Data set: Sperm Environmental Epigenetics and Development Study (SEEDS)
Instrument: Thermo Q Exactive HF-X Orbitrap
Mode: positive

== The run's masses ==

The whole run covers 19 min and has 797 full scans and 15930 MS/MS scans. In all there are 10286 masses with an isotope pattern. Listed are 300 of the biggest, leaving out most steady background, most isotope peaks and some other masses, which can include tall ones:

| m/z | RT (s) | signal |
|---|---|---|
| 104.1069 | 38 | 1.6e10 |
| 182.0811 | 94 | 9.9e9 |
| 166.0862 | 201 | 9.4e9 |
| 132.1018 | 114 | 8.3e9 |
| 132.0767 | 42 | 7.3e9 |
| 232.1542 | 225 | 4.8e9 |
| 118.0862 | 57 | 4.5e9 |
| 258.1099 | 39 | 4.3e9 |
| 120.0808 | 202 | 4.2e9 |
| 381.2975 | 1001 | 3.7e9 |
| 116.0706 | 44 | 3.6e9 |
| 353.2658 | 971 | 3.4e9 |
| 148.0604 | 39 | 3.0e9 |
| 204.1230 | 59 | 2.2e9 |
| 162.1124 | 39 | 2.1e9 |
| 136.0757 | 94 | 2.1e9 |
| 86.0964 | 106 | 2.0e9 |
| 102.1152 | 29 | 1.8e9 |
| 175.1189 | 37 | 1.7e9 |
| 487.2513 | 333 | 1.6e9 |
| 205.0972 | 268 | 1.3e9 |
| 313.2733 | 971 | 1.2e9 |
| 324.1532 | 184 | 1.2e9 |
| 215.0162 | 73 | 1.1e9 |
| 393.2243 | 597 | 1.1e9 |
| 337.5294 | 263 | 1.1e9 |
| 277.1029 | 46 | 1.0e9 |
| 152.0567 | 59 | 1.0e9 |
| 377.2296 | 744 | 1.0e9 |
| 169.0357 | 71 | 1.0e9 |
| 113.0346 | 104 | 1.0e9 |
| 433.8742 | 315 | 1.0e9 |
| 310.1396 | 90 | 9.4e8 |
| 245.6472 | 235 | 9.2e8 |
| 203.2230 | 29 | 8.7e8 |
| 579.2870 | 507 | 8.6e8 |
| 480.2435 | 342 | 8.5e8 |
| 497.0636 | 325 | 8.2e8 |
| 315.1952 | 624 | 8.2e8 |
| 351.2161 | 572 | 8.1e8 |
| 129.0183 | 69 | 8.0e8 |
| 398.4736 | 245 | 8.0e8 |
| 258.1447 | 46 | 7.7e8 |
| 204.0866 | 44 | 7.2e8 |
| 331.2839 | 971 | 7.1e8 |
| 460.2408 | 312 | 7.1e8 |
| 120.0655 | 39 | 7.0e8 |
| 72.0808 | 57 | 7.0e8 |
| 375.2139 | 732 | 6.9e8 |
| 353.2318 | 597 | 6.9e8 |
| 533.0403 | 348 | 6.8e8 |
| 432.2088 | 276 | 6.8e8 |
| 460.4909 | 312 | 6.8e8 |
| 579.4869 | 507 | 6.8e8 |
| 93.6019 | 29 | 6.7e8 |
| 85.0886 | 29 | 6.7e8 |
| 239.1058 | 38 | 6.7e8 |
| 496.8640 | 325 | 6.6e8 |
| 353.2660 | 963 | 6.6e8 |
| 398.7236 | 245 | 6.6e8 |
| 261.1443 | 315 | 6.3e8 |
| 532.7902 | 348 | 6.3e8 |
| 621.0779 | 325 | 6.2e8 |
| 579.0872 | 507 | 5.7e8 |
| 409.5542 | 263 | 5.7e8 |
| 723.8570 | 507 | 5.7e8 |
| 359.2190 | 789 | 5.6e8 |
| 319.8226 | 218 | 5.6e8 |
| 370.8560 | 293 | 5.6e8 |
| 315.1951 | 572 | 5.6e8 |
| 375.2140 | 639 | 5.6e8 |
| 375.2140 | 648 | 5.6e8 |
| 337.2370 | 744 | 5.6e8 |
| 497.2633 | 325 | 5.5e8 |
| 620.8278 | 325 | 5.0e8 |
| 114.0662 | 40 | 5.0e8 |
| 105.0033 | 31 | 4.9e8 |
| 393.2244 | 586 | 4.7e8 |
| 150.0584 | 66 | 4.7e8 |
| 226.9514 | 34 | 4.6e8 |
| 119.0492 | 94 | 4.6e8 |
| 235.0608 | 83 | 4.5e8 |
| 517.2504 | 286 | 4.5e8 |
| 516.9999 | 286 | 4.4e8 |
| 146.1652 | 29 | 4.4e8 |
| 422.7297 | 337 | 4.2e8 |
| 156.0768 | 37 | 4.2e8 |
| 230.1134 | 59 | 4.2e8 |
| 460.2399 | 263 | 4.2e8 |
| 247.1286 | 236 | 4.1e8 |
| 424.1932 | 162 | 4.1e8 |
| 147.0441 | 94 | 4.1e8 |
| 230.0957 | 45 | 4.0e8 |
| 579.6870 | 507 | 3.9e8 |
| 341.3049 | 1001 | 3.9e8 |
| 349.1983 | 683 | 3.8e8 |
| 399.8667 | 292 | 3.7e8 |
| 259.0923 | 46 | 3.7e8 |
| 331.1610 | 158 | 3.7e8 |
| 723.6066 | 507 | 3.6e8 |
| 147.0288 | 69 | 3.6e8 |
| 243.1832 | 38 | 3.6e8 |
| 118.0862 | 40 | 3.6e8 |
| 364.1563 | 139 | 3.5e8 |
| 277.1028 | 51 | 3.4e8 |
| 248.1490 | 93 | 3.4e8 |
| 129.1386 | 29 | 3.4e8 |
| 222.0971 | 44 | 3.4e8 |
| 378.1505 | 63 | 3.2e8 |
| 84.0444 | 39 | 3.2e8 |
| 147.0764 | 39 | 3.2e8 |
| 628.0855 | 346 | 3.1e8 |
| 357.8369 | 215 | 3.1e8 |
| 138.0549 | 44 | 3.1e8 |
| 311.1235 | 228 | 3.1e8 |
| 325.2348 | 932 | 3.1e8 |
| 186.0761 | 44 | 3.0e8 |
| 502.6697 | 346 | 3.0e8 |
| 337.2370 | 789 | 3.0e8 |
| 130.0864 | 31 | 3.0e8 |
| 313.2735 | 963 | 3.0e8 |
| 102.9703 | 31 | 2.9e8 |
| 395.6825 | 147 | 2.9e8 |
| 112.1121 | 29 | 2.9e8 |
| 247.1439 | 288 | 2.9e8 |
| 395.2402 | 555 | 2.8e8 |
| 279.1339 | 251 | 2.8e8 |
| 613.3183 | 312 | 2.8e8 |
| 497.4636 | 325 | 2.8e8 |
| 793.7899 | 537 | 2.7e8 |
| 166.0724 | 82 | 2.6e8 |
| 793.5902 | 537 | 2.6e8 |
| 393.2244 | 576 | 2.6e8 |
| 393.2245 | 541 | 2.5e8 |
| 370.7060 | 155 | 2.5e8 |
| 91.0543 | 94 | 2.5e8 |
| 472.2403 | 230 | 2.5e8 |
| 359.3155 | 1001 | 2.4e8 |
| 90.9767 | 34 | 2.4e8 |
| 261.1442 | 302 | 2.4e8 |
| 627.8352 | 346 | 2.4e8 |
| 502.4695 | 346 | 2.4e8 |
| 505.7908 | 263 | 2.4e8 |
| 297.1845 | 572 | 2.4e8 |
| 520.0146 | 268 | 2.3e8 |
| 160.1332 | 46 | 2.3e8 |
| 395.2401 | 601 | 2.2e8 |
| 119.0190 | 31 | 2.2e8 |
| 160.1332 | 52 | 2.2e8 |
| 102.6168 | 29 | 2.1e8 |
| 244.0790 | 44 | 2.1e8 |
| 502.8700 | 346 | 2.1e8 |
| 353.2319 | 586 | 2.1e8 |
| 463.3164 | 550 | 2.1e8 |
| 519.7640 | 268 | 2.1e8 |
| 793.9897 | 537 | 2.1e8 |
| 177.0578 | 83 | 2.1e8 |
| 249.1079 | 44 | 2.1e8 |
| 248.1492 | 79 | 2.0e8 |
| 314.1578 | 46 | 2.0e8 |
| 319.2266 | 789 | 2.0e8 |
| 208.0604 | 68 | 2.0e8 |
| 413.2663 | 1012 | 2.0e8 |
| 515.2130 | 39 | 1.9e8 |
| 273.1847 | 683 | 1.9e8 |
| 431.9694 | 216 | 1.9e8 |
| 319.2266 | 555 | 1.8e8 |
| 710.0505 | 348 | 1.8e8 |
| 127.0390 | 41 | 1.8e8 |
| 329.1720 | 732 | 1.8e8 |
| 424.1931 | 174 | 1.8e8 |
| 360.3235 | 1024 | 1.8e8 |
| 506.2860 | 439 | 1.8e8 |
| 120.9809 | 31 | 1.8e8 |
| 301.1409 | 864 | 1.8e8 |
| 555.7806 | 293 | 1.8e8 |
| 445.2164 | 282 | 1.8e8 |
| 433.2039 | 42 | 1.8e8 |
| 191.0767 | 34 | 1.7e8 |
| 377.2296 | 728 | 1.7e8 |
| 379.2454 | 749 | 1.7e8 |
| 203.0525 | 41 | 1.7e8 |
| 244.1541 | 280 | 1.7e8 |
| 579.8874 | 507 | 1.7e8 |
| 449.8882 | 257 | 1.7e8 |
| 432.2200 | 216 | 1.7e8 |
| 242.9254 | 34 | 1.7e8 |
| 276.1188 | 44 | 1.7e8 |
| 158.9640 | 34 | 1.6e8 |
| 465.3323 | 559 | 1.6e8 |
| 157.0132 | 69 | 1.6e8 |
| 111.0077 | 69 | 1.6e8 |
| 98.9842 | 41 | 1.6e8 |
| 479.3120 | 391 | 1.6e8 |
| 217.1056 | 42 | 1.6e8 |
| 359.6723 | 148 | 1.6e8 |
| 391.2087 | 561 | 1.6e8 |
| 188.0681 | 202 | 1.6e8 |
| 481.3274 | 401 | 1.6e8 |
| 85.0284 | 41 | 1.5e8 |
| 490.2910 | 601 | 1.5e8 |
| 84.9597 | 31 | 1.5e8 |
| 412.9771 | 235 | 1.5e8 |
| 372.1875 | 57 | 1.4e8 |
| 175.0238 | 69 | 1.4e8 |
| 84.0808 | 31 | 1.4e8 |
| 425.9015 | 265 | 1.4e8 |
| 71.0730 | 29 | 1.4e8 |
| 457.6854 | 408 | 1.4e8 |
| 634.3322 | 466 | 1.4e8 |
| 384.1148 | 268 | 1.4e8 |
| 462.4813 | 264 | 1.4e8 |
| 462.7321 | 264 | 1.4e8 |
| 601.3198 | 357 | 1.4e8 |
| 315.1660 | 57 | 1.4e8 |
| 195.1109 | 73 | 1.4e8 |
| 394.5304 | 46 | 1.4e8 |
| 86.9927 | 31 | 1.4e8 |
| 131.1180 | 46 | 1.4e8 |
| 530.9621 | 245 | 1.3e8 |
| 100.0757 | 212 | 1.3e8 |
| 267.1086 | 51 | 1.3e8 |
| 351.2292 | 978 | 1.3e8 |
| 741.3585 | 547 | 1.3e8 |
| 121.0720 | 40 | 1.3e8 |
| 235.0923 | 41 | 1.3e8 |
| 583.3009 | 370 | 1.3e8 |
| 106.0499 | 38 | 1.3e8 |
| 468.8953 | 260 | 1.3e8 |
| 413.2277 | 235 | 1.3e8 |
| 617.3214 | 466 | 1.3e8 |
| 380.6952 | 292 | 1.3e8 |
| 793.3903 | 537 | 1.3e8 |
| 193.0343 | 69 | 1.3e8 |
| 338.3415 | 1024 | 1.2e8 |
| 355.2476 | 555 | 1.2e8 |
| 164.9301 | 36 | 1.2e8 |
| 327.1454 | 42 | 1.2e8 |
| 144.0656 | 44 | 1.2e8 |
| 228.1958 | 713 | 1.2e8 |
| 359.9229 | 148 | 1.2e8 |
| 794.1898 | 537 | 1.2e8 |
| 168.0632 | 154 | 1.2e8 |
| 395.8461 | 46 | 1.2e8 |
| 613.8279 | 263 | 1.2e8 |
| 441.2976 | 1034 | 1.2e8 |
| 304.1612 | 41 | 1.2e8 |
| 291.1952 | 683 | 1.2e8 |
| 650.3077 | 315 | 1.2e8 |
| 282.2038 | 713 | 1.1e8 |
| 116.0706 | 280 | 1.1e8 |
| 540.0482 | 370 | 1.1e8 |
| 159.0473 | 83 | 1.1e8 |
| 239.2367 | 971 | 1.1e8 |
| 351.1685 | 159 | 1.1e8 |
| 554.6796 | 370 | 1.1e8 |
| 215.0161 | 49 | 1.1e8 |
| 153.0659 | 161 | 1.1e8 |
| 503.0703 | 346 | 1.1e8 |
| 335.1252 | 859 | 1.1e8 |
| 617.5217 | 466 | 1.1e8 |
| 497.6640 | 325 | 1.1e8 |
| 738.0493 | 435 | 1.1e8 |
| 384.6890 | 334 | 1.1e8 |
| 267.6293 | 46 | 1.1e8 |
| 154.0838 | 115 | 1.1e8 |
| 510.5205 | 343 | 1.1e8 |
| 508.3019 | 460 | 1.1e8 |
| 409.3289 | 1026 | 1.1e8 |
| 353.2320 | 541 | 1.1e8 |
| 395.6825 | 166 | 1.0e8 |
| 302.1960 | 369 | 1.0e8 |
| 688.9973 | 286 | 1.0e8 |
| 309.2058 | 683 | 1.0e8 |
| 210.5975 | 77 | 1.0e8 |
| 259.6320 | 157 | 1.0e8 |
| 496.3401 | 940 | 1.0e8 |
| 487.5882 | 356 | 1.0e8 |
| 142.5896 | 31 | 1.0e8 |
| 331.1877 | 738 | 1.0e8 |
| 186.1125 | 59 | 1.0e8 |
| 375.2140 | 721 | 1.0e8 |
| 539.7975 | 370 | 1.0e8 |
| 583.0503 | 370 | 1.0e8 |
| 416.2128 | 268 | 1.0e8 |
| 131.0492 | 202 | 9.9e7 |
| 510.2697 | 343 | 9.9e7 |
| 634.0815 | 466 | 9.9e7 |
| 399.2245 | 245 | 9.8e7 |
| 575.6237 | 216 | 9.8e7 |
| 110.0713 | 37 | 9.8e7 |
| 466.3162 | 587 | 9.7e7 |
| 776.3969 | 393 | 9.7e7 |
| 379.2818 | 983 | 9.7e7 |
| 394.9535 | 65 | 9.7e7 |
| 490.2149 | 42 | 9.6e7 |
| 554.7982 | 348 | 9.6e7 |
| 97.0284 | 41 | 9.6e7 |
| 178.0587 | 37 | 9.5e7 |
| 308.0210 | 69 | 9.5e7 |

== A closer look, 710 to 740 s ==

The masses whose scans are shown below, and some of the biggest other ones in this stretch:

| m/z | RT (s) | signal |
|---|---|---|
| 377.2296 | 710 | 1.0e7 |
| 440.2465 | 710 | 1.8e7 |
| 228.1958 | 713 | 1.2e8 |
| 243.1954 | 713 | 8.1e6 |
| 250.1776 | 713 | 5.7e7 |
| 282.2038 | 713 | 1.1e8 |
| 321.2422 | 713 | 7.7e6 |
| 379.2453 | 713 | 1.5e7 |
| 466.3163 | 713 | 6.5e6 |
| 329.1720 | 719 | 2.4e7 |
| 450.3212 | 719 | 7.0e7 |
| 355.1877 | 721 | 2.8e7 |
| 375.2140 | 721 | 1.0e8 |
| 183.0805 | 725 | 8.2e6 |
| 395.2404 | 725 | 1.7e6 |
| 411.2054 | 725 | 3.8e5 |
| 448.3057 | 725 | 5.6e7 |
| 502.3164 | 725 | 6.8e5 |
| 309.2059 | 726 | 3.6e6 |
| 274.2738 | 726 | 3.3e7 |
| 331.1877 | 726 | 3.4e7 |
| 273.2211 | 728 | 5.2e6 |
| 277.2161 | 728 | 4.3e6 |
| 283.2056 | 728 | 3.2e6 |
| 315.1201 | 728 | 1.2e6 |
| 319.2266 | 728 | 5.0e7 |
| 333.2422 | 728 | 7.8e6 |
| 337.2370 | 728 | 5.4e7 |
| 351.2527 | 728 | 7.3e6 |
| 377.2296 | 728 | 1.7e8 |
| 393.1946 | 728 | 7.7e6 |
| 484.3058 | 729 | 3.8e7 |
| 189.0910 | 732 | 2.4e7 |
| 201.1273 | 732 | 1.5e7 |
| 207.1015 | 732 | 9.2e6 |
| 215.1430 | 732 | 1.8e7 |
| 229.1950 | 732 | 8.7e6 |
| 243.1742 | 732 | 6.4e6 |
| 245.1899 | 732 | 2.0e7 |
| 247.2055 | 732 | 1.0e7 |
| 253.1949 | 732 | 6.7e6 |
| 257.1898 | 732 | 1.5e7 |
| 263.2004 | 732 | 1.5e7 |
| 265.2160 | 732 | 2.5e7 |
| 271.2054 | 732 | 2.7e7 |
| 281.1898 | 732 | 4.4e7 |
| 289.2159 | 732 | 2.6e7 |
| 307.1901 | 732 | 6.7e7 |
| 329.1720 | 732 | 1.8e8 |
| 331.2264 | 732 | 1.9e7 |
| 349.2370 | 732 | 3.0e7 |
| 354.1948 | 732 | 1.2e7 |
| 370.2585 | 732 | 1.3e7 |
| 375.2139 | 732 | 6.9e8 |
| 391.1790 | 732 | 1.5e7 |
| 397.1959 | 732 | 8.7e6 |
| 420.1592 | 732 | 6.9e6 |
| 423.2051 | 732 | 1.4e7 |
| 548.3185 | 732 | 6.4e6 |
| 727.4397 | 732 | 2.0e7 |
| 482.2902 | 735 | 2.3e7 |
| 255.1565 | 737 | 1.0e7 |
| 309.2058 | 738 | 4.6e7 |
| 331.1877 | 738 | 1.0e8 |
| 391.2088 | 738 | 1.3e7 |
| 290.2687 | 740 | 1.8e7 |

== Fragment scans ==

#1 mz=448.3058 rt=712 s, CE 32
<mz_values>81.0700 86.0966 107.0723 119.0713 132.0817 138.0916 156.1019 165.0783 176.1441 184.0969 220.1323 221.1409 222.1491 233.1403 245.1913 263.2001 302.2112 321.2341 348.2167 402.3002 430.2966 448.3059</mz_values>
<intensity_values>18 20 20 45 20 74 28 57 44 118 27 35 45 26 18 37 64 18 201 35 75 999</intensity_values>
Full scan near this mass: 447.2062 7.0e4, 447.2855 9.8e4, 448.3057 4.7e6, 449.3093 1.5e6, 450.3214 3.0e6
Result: The ion is C26H42NO5+. Estimated probability 0.98.
Assigned peaks:
- 81.0700 = C6H9+
- 86.0966 = C5H12N+
- 119.0713 = C5H11O3+
- 132.0817 = C9H10N+
- 138.0916 = C8H12NO+
- 156.1019 = C8H14NO2+
- 165.0783 = C9H11NO2+•
- 176.1441 = C12H18N+
- 184.0969 = C9H14NO3+
- 222.1491 = C13H20NO2+
- 233.1403 = C14H19NO2+•
- 263.2001 = C17H27O2+
- 302.2112 = C19H28NO2+
- 348.2167 = C20H30NO4+
- 402.3002 = C25H40NO3+ (CH2O2 lost)
- 430.2966 = C26H40NO4+ (H2O lost)
- 448.3059 = precursor

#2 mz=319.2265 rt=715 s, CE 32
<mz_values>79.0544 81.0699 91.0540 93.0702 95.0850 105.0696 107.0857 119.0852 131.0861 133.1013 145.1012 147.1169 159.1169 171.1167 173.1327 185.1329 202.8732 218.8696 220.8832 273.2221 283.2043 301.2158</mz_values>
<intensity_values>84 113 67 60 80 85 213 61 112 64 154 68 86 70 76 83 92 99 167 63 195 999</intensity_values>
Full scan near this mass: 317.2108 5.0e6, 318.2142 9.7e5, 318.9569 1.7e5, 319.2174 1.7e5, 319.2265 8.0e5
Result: The ion is C20H31O3+. Estimated probability 1.00.
Assigned peaks:
- 79.0544 = C6H7+
- 81.0699 = C6H9+
- 91.0540 = C7H7+
- 93.0702 = C7H9+
- 95.0850 = C7H11+
- 105.0696 = C8H9+
- 107.0857 = C8H11+
- 119.0852 = C9H11+
- 131.0861 = C10H11+
- 133.1013 = C10H13+
- 145.1012 = C11H13+
- 147.1169 = C11H15+
- 159.1169 = C12H15+
- 171.1167 = C13H15+
- 173.1327 = C13H17+
- 185.1329 = C14H17+
- 273.2221 = C19H29O+ (CH2O2 lost)
- 301.2158 = C20H29O2+ (H2O lost)

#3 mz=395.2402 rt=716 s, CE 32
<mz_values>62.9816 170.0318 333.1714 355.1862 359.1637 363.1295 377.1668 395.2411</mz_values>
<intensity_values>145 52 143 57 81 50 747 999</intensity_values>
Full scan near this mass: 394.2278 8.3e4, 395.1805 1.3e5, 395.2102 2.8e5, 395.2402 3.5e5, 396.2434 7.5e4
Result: Tentative composition C20H36NaO6+. This scan alone may not settle the call. The spectrum may be mixed.

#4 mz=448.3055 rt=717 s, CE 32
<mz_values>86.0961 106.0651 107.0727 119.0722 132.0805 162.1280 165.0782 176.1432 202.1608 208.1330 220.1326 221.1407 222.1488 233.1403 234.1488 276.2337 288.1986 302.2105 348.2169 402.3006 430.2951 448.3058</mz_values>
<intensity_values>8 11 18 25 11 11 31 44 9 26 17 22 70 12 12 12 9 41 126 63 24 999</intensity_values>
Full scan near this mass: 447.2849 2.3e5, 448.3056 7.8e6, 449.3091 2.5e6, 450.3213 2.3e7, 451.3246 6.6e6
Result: The ion is C26H42NO5+. Estimated probability 0.97.
Assigned peaks:
- 86.0961 = C5H12N+
- 106.0651 = C7H8N+
- 107.0727 = C7H9N+•
- 119.0722 = C8H9N+•
- 132.0805 = C9H10N+
- 162.1280 = C11H16N+
- 165.0782 = C9H11NO2+•
- 176.1432 = C12H18N+
- 208.1330 = C12H18NO2+
- 220.1326 = C13H18NO2+
- 222.1488 = C13H20NO2+
- 234.1488 = C14H20NO2+
- 302.2105 = C19H28NO2+
- 348.2169 = C20H30NO4+
- 402.3006 = C25H40NO3+ (CH2O2 lost)
- 430.2951 = C26H40NO4+ (H2O lost)
- 448.3058 = precursor

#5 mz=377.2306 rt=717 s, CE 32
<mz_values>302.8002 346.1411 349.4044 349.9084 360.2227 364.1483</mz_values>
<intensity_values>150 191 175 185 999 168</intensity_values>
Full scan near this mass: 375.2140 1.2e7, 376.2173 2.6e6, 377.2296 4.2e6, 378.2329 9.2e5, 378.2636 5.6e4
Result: The ion is C20H34NaO5+. This scan alone may not settle the call. Some main peaks are unassigned, so the spectrum may be mixed.

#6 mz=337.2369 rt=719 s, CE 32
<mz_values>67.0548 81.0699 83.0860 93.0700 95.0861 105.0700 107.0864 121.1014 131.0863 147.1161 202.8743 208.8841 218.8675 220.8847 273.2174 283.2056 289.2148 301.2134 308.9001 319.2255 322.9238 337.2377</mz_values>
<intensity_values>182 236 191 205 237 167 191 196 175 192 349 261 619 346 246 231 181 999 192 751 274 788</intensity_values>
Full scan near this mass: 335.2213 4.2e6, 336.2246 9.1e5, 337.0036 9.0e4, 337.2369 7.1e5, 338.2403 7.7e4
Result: The ion is C20H33O4+.

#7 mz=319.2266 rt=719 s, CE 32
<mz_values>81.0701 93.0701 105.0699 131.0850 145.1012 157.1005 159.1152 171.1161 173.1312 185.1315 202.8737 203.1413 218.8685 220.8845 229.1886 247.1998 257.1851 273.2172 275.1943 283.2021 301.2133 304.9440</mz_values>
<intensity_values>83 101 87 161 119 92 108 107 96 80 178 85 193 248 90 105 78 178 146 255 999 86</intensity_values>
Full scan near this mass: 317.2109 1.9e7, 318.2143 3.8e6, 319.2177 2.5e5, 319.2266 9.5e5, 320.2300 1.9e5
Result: Low-mass fragments fit 145.1012 C11H13+, 131.0850 C10H11+, 105.0699 C8H9+, 93.0701 C7H9+, 81.0701 C6H9+.

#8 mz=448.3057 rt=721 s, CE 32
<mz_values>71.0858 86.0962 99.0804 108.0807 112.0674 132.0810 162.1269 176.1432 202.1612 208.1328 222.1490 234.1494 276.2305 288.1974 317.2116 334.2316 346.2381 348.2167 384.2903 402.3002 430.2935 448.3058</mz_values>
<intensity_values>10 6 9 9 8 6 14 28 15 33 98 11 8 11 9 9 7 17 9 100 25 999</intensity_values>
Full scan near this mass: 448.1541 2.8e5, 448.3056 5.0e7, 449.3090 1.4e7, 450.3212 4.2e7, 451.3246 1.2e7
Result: The ion is C26H42NO5+. Estimated probability 0.96.
Assigned peaks:
- 71.0858 = C5H11+
- 86.0962 = C5H12N+
- 99.0804 = C6H11O+
- 108.0807 = C7H10N+
- 132.0810 = C9H10N+
- 162.1269 = C11H16N+
- 176.1432 = C12H18N+
- 208.1328 = C12H18NO2+
- 222.1490 = C13H20NO2+
- 234.1494 = C14H20NO2+
- 317.2116 = C20H29O3+
- 346.2381 = C21H32NO3+
- 348.2167 = C20H30NO4+
- 384.2903 = C25H38NO2+ (CH2O2 + H2O lost)
- 402.3002 = C25H40NO3+ (CH2O2 lost)
- 448.3058 = precursor

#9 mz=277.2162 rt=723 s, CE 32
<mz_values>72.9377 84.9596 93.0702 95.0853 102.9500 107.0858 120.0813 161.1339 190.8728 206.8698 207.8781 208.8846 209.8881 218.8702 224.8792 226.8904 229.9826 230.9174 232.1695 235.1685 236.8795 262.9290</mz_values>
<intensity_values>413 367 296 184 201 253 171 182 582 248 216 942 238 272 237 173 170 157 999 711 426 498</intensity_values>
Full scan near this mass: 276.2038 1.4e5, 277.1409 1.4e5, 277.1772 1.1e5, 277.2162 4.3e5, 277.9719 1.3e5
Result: Precursor loses C3H6 to 235.1685. Low-mass fragments fit 107.0858 C8H11+, 95.0853 C7H11+, 93.0702 C7H9+. The spectrum may be mixed.

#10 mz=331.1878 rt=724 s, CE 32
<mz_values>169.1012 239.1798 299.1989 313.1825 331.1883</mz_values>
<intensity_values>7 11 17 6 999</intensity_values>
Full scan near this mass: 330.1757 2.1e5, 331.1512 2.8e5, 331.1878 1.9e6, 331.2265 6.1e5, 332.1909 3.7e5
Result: The ion is C18H28NaO4+.

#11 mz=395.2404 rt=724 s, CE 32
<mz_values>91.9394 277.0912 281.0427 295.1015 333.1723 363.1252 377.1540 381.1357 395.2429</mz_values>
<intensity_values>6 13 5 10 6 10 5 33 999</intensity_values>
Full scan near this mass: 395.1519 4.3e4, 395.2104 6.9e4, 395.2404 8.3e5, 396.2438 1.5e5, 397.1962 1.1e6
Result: Tentative composition C20H36NaO6+. This ion alone may not settle the call.

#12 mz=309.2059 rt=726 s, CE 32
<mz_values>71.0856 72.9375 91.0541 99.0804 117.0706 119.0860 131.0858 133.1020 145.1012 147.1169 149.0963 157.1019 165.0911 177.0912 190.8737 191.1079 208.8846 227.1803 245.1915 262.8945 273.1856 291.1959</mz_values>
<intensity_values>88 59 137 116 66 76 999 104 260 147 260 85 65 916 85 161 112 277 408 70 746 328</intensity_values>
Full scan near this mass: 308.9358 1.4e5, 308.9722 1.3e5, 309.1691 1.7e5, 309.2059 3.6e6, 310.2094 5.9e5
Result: The ion is C18H29O4+. Estimated probability 0.99.
Assigned peaks:
- 71.0856 = C5H11+
- 91.0541 = C7H7+
- 99.0804 = C6H11O+
- 117.0706 = C9H9+
- 119.0860 = C9H11+
- 131.0858 = C10H11+
- 133.1020 = C10H13+
- 145.1012 = C11H13+
- 147.1169 = C11H15+
- 149.0963 = C10H13O+
- 157.1019 = C12H13+
- 165.0911 = C10H13O2+
- 177.0912 = C11H13O2+
- 227.1803 = C17H23+
- 273.1856 = C18H25O2+ (2 H2O lost)
- 291.1959 = C18H27O3+ (H2O lost)

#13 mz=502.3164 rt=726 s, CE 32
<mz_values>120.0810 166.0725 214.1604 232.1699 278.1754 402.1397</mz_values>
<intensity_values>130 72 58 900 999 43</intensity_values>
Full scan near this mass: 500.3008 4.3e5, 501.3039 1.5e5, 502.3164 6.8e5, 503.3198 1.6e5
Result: Tentative composition C29H44NO6+. This ion alone may not settle the call. Estimated probability 0.58.
Assigned peaks:
- 120.0810 = C8H10N+
- 232.1699 = C15H22NO+
- 278.1754 = C16H24NO3+

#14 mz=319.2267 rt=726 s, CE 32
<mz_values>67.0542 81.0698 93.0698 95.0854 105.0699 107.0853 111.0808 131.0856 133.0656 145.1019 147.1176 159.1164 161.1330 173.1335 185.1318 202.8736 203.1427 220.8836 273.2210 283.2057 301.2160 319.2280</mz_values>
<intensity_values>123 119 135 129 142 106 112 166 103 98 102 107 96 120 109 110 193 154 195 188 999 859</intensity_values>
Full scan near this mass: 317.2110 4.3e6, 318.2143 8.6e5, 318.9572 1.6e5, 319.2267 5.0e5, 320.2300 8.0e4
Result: The ion is C20H31O3+. Estimated probability 1.00.
Assigned peaks:
- 67.0542 = C5H7+
- 81.0698 = C6H9+
- 93.0698 = C7H9+
- 95.0854 = C7H11+
- 105.0699 = C8H9+
- 107.0853 = C8H11+
- 111.0808 = C7H11O+
- 131.0856 = C10H11+
- 133.0656 = C9H9O+
- 145.1019 = C11H13+
- 147.1176 = C11H15+
- 159.1164 = C12H15+
- 161.1330 = C12H17+
- 173.1335 = C13H17+
- 185.1318 = C14H17+
- 203.1427 = C14H19O+
- 273.2210 = C19H29O+ (CH2O2 lost)
- 283.2057 = C20H27O+ (2 H2O lost)
- 301.2160 = C20H29O2+ (H2O lost)
- 319.2280 = precursor

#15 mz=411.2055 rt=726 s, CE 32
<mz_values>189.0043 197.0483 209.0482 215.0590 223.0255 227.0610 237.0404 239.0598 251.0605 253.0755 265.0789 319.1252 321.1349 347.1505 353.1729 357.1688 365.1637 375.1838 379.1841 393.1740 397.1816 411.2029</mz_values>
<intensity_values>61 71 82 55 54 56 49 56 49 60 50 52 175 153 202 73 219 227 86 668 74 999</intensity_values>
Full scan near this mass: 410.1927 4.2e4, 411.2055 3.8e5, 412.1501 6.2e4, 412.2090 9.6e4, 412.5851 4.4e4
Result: Precursor loses 2 H2O to 375.1838, C2H6O to 365.1637.

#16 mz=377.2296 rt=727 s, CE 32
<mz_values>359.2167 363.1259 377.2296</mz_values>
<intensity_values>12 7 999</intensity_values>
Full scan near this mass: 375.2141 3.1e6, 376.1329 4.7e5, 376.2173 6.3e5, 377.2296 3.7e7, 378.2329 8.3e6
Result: The ion is C20H34NaO5+. This scan alone may not settle the call.

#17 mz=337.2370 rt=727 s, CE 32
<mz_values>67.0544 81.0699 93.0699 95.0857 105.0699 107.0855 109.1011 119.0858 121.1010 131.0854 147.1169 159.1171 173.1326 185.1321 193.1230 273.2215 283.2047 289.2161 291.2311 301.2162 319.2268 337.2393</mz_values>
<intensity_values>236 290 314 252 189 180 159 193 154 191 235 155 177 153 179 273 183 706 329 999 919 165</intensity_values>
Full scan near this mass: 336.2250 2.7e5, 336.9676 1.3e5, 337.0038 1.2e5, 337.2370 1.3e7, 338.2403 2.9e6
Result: The ion is C20H33O4+. Estimated probability 1.00.
Assigned peaks:
- 67.0544 = C5H7+
- 81.0699 = C6H9+
- 93.0699 = C7H9+
- 95.0857 = C7H11+
- 105.0699 = C8H9+
- 107.0855 = C8H11+
- 109.1011 = C8H13+
- 119.0858 = C9H11+
- 121.1010 = C9H13+
- 131.0854 = C10H11+
- 147.1169 = C11H15+
- 159.1171 = C12H15+
- 173.1326 = C13H17+
- 185.1321 = C14H17+
- 193.1230 = C12H17O2+
- 273.2215 = C19H29O+ (CH2O2 + H2O lost)
- 289.2161 = C19H29O2+ (CH4O2 lost)
- 291.2311 = C19H31O2+ (CH2O2 lost)
- 301.2162 = C20H29O2+ (2 H2O lost)
- 319.2268 = C20H31O3+ (H2O lost)
- 337.2393 = precursor

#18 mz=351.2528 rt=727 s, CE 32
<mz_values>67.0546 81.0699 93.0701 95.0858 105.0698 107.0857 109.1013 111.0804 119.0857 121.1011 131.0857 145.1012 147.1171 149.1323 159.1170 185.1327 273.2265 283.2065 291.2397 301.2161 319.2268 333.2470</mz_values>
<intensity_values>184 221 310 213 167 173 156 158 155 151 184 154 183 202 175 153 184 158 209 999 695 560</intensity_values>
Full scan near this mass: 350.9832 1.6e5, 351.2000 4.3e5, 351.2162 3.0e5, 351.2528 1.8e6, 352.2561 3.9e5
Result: The ion is C21H35O4+. Estimated probability 1.00.
Assigned peaks:
- 67.0546 = C5H7+
- 81.0699 = C6H9+
- 93.0701 = C7H9+
- 95.0858 = C7H11+
- 105.0698 = C8H9+
- 107.0857 = C8H11+
- 109.1013 = C8H13+
- 111.0804 = C7H11O+
- 119.0857 = C9H11+
- 121.1011 = C9H13+
- 131.0857 = C10H11+
- 145.1012 = C11H13+
- 147.1171 = C11H15+
- 149.1323 = C11H17+
- 159.1170 = C12H15+
- 185.1327 = C14H17+
- 283.2065 = C20H27O+
- 301.2161 = C20H29O2+
- 319.2268 = C20H31O3+ (CH4O lost)

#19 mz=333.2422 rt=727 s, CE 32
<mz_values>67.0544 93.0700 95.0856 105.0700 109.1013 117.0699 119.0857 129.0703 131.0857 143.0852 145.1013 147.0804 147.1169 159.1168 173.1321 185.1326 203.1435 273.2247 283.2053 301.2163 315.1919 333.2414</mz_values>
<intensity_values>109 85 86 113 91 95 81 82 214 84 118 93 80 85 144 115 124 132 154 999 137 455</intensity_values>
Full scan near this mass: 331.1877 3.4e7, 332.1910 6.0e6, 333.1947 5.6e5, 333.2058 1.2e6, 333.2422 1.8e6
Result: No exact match. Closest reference: Prostaglandin A1, CCCCCC(O)C=CC1C=CC(=O)C1CCCCCCC(=O)O ([M+H-H2O]+ 319.2268), shifted by +14.0157 (+CH2). That gives C21H33O3+. Reads as one more CH2 (methylated form or homolog). The link is tentative.
Assigned peaks:
- 67.0544 = C5H7+
- 93.0700 = C7H9+
- 95.0856 = C7H11+
- 105.0700 = C8H9+
- 109.1013 = C8H13+
- 117.0699 = C9H9+
- 119.0857 = C9H11+
- 129.0703 = C10H9+
- 131.0857 = C10H11+
- 143.0852 = C11H11+
- 145.1013 = C11H13+
- 147.0804 = C10H11O+
- 147.1169 = C11H15+
- 159.1168 = C12H15+
- 173.1321 = C13H17+
- 185.1326 = C14H17+
- 203.1435 = C14H19O+
- 283.2053 = C20H27O+
- 301.2163 = C20H29O2+ (CH4O lost)
- 333.2414 = precursor

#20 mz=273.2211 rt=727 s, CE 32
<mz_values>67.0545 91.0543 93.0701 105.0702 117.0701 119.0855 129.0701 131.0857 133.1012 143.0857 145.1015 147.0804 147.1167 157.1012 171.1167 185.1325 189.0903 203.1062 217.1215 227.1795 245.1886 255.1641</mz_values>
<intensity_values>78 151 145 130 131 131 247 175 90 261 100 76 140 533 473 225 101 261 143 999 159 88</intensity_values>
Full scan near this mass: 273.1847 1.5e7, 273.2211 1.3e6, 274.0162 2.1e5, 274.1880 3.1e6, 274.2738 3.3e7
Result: The ion is C19H29O+. Estimated probability 1.00.
Assigned peaks:
- 67.0545 = C5H7+
- 91.0543 = C7H7+
- 93.0701 = C7H9+
- 105.0702 = C8H9+
- 117.0701 = C9H9+
- 119.0855 = C9H11+
- 129.0701 = C10H9+
- 131.0857 = C10H11+
- 133.1012 = C10H13+
- 143.0857 = C11H11+
- 145.1015 = C11H13+
- 147.0804 = C10H11O+
- 147.1167 = C11H15+
- 157.1012 = C12H13+
- 171.1167 = C13H15+
- 185.1325 = C14H17+ (C5H12O lost)
- 227.1795 = C17H23+ (C2H6O lost)

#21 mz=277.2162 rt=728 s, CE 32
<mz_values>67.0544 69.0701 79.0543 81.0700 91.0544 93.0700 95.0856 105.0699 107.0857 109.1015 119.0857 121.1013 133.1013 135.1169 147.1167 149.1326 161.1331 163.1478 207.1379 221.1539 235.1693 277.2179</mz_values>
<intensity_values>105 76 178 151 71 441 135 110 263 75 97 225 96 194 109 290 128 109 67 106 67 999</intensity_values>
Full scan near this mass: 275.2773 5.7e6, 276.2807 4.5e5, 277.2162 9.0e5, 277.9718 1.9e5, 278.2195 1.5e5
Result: The ion is C18H29O2+. Estimated probability 1.00.
Assigned peaks:
- 67.0544 = C5H7+
- 69.0701 = C5H9+
- 79.0543 = C6H7+
- 81.0700 = C6H9+
- 91.0544 = C7H7+
- 93.0700 = C7H9+
- 95.0856 = C7H11+
- 105.0699 = C8H9+
- 107.0857 = C8H11+
- 109.1015 = C8H13+
- 119.0857 = C9H11+
- 121.1013 = C9H13+
- 133.1013 = C10H13+
- 135.1169 = C10H15+
- 147.1167 = C11H15+
- 149.1326 = C11H17+
- 161.1331 = C12H17+
- 163.1478 = C12H19+
- 207.1379 = C13H19O2+ (C5H10 lost)
- 221.1539 = C14H21O2+ (C4H8 lost)
- 235.1693 = C15H23O2+ (C3H6 lost)
- 277.2179 = precursor

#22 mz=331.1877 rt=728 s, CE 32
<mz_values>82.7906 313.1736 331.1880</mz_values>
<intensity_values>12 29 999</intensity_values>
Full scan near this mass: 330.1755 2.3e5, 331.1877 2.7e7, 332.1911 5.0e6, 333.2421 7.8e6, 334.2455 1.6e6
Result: Tentative composition C18H28NaO4+. This scan alone may not settle the call.

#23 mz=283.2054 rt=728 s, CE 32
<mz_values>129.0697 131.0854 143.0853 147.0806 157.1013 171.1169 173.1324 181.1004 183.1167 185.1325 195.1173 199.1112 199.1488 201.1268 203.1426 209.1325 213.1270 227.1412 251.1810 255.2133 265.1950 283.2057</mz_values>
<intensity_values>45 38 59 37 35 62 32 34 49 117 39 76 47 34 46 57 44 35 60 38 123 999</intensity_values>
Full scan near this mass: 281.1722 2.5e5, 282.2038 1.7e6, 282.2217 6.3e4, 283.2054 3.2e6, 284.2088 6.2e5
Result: The ion is C20H27O+. Estimated probability 1.00.
Assigned peaks:
- 129.0697 = C10H9+
- 131.0854 = C10H11+
- 143.0853 = C11H11+
- 147.0806 = C10H11O+
- 157.1013 = C12H13+
- 171.1169 = C13H15+
- 173.1324 = C13H17+
- 181.1004 = C14H13+
- 183.1167 = C14H15+
- 185.1325 = C14H17+ (C6H10O lost)
- 195.1173 = C15H15+ (C5H12O lost)
- 199.1112 = C14H15O+ (C6H12 lost)
- 199.1488 = C15H19+ (C5H8O lost)
- 201.1268 = C14H17O+ (C6H10 lost)
- 203.1426 = C14H19O+ (C6H8 lost)
- 209.1325 = C16H17+ (C4H10O lost)
- 213.1270 = C15H17O+ (C5H10 lost)
- 265.1950 = C20H25+ (H2O lost)
- 283.2057 = precursor

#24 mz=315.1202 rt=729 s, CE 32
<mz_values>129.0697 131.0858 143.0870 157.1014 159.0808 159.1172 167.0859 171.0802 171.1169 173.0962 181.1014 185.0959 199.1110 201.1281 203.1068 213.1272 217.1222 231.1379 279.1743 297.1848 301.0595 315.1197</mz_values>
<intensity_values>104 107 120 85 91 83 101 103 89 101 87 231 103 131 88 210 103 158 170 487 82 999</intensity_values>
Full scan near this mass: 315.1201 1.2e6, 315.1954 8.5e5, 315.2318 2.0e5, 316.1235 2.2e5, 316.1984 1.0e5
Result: C16H20NaO5+; most likely C16H20O5 as [M+Na]+. No structure assigned. This scan alone may not settle the call. Estimated probability 0.78.
Assigned peaks:
- 129.0697 = C10H9+
- 131.0858 = C10H11+
- 157.1014 = C12H13+
- 159.0808 = C11H11O+
- 159.1172 = C12H15+
- 167.0859 = C13H11+
- 171.0802 = C12H11O+
- 171.1169 = C13H15+
- 173.0962 = C12H13O+
- 181.1014 = C14H13+
- 185.0959 = C13H13O+
- 199.1110 = C14H15O+
- 201.1281 = C14H17O+
- 203.1068 = C13H15O2+
- 213.1272 = C15H17O+
- 217.1222 = C14H17O2+ (C2H3NaO3 lost)
- 231.1379 = C15H19O2+ (CHNaO3 lost)
- 315.1197 = precursor

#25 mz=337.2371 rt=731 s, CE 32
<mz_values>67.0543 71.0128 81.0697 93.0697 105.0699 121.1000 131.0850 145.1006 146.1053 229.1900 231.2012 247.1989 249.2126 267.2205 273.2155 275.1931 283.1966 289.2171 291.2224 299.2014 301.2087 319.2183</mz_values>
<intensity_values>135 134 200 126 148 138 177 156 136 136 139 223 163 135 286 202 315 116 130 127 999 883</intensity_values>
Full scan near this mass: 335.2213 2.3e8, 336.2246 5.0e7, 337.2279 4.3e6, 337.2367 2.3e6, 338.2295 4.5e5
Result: C20H33O4+; most likely C20H32O4 as [M+H]+. No structure assigned. Some main peaks are unassigned, so the spectrum may be mixed. The spectrum may be mixed.

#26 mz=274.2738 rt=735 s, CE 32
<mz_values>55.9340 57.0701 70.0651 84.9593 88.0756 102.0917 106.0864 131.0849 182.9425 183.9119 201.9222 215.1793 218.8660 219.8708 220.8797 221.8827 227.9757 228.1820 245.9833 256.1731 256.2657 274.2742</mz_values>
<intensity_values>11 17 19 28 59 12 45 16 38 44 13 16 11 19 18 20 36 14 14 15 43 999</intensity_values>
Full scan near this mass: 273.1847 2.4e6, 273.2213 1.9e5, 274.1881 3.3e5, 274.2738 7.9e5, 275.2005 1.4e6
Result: [M+H]+ of C16H35NO2; a weak lead is Lauryldiethanolamine, CCCCCCCCCCCCN(CCO)CCO or something close to it.

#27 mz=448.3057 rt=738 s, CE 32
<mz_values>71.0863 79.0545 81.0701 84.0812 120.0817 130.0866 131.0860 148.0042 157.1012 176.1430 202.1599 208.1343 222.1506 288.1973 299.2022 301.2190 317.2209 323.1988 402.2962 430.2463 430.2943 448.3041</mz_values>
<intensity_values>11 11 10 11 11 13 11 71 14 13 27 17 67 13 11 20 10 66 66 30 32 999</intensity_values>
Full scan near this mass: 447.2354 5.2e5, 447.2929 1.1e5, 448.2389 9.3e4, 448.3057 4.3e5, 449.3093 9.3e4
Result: Tentative composition C26H42NO5+.

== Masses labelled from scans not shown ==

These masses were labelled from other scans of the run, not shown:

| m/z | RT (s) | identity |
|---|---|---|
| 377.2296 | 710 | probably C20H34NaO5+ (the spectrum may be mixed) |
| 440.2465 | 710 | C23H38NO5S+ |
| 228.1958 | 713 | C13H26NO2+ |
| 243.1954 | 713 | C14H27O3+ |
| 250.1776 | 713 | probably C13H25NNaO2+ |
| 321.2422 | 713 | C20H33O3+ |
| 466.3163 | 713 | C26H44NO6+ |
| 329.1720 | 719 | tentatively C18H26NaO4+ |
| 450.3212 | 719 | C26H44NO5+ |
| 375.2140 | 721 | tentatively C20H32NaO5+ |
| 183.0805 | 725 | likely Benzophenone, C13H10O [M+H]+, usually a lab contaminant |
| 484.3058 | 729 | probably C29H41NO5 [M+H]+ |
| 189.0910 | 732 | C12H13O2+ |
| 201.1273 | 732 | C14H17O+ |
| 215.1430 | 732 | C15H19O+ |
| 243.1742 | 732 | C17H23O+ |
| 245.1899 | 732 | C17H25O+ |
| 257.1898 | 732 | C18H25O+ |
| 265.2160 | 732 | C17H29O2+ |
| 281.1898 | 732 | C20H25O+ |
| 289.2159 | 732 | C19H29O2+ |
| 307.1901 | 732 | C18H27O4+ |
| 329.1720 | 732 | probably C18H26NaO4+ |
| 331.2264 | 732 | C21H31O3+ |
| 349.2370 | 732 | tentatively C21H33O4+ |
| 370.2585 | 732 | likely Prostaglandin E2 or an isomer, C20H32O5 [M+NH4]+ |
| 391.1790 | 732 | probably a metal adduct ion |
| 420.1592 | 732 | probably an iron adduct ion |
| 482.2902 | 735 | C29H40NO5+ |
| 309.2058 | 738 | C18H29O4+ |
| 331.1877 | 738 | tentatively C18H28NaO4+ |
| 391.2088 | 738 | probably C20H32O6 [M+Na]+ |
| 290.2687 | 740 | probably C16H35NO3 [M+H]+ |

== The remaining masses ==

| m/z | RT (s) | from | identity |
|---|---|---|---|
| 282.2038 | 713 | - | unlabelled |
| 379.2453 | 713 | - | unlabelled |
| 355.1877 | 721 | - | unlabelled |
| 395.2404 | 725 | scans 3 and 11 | tentatively C20H36NaO6+ (the spectrum may be mixed) |
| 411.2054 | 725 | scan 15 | unlabelled |
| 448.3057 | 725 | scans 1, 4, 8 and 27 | C26H42NO5+ |
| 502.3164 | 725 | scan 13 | tentatively C29H44NO6+ |
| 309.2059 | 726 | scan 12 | C18H29O4+ |
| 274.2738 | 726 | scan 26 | tentatively Lauryldiethanolamine or an isomer, C16H35NO2 [M+H]+, usually a lab contaminant |
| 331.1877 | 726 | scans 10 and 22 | probably C18H28NaO4+ |
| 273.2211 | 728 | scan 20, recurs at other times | C19H29O+ (perhaps background, or a peak's tail) |
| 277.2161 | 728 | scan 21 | C18H29O2+ |
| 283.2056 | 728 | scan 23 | C20H27O+ |
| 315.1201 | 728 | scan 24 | probably C16H20O5 [M+Na]+ |
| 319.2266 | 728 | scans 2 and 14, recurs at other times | C20H31O3+ (perhaps background, or a peak's tail) |
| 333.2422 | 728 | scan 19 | C21H33O3+ |
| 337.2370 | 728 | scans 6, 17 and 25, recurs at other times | probably C20H32O4 [M+H]+ (the spectrum may be mixed) (perhaps background, or a peak's tail) |
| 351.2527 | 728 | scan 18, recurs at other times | C21H35O4+ (perhaps background, or a peak's tail) |
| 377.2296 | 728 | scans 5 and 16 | probably C20H34NaO5+ (the spectrum may be mixed) |
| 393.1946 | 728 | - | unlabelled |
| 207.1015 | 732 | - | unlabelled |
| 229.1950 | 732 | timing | probably [M+H-2H2O]+ of the molecule that gives 265.2160 (C17H28O2) |
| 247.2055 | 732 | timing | probably [M+H-H2O]+ of the molecule that gives 265.2160 (C17H28O2) |
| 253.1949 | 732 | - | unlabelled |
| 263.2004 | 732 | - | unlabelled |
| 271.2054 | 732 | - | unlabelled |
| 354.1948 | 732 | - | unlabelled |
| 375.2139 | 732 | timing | probably [M+Na]+ of the molecule that gives 370.2585 (likely Prostaglandin E2 or an isomer) |
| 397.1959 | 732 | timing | probably [M+2Na-H]+ of the molecule that gives 370.2585 (likely Prostaglandin E2 or an isomer) |
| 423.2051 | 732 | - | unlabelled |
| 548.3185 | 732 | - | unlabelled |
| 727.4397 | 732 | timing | probably [2M+Na]+ of the molecule that gives 370.2585 (likely Prostaglandin E2 or an isomer) |
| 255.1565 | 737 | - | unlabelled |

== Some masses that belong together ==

- At 732 s, 4 masses probably come from one molecule, likely Prostaglandin E2 or an isomer (C20H32O5): 370.2585 [M+NH4]+, 375.2139 [M+Na]+, 397.1959 [M+2Na-H]+ and 727.4397 [2M+Na]+.
- At 732 s, 3 masses probably come from one molecule, C17H28O2: 265.2160 [M+H]+, 247.2055 [M+H-H2O]+ and 229.1950 [M+H-2H2O]+.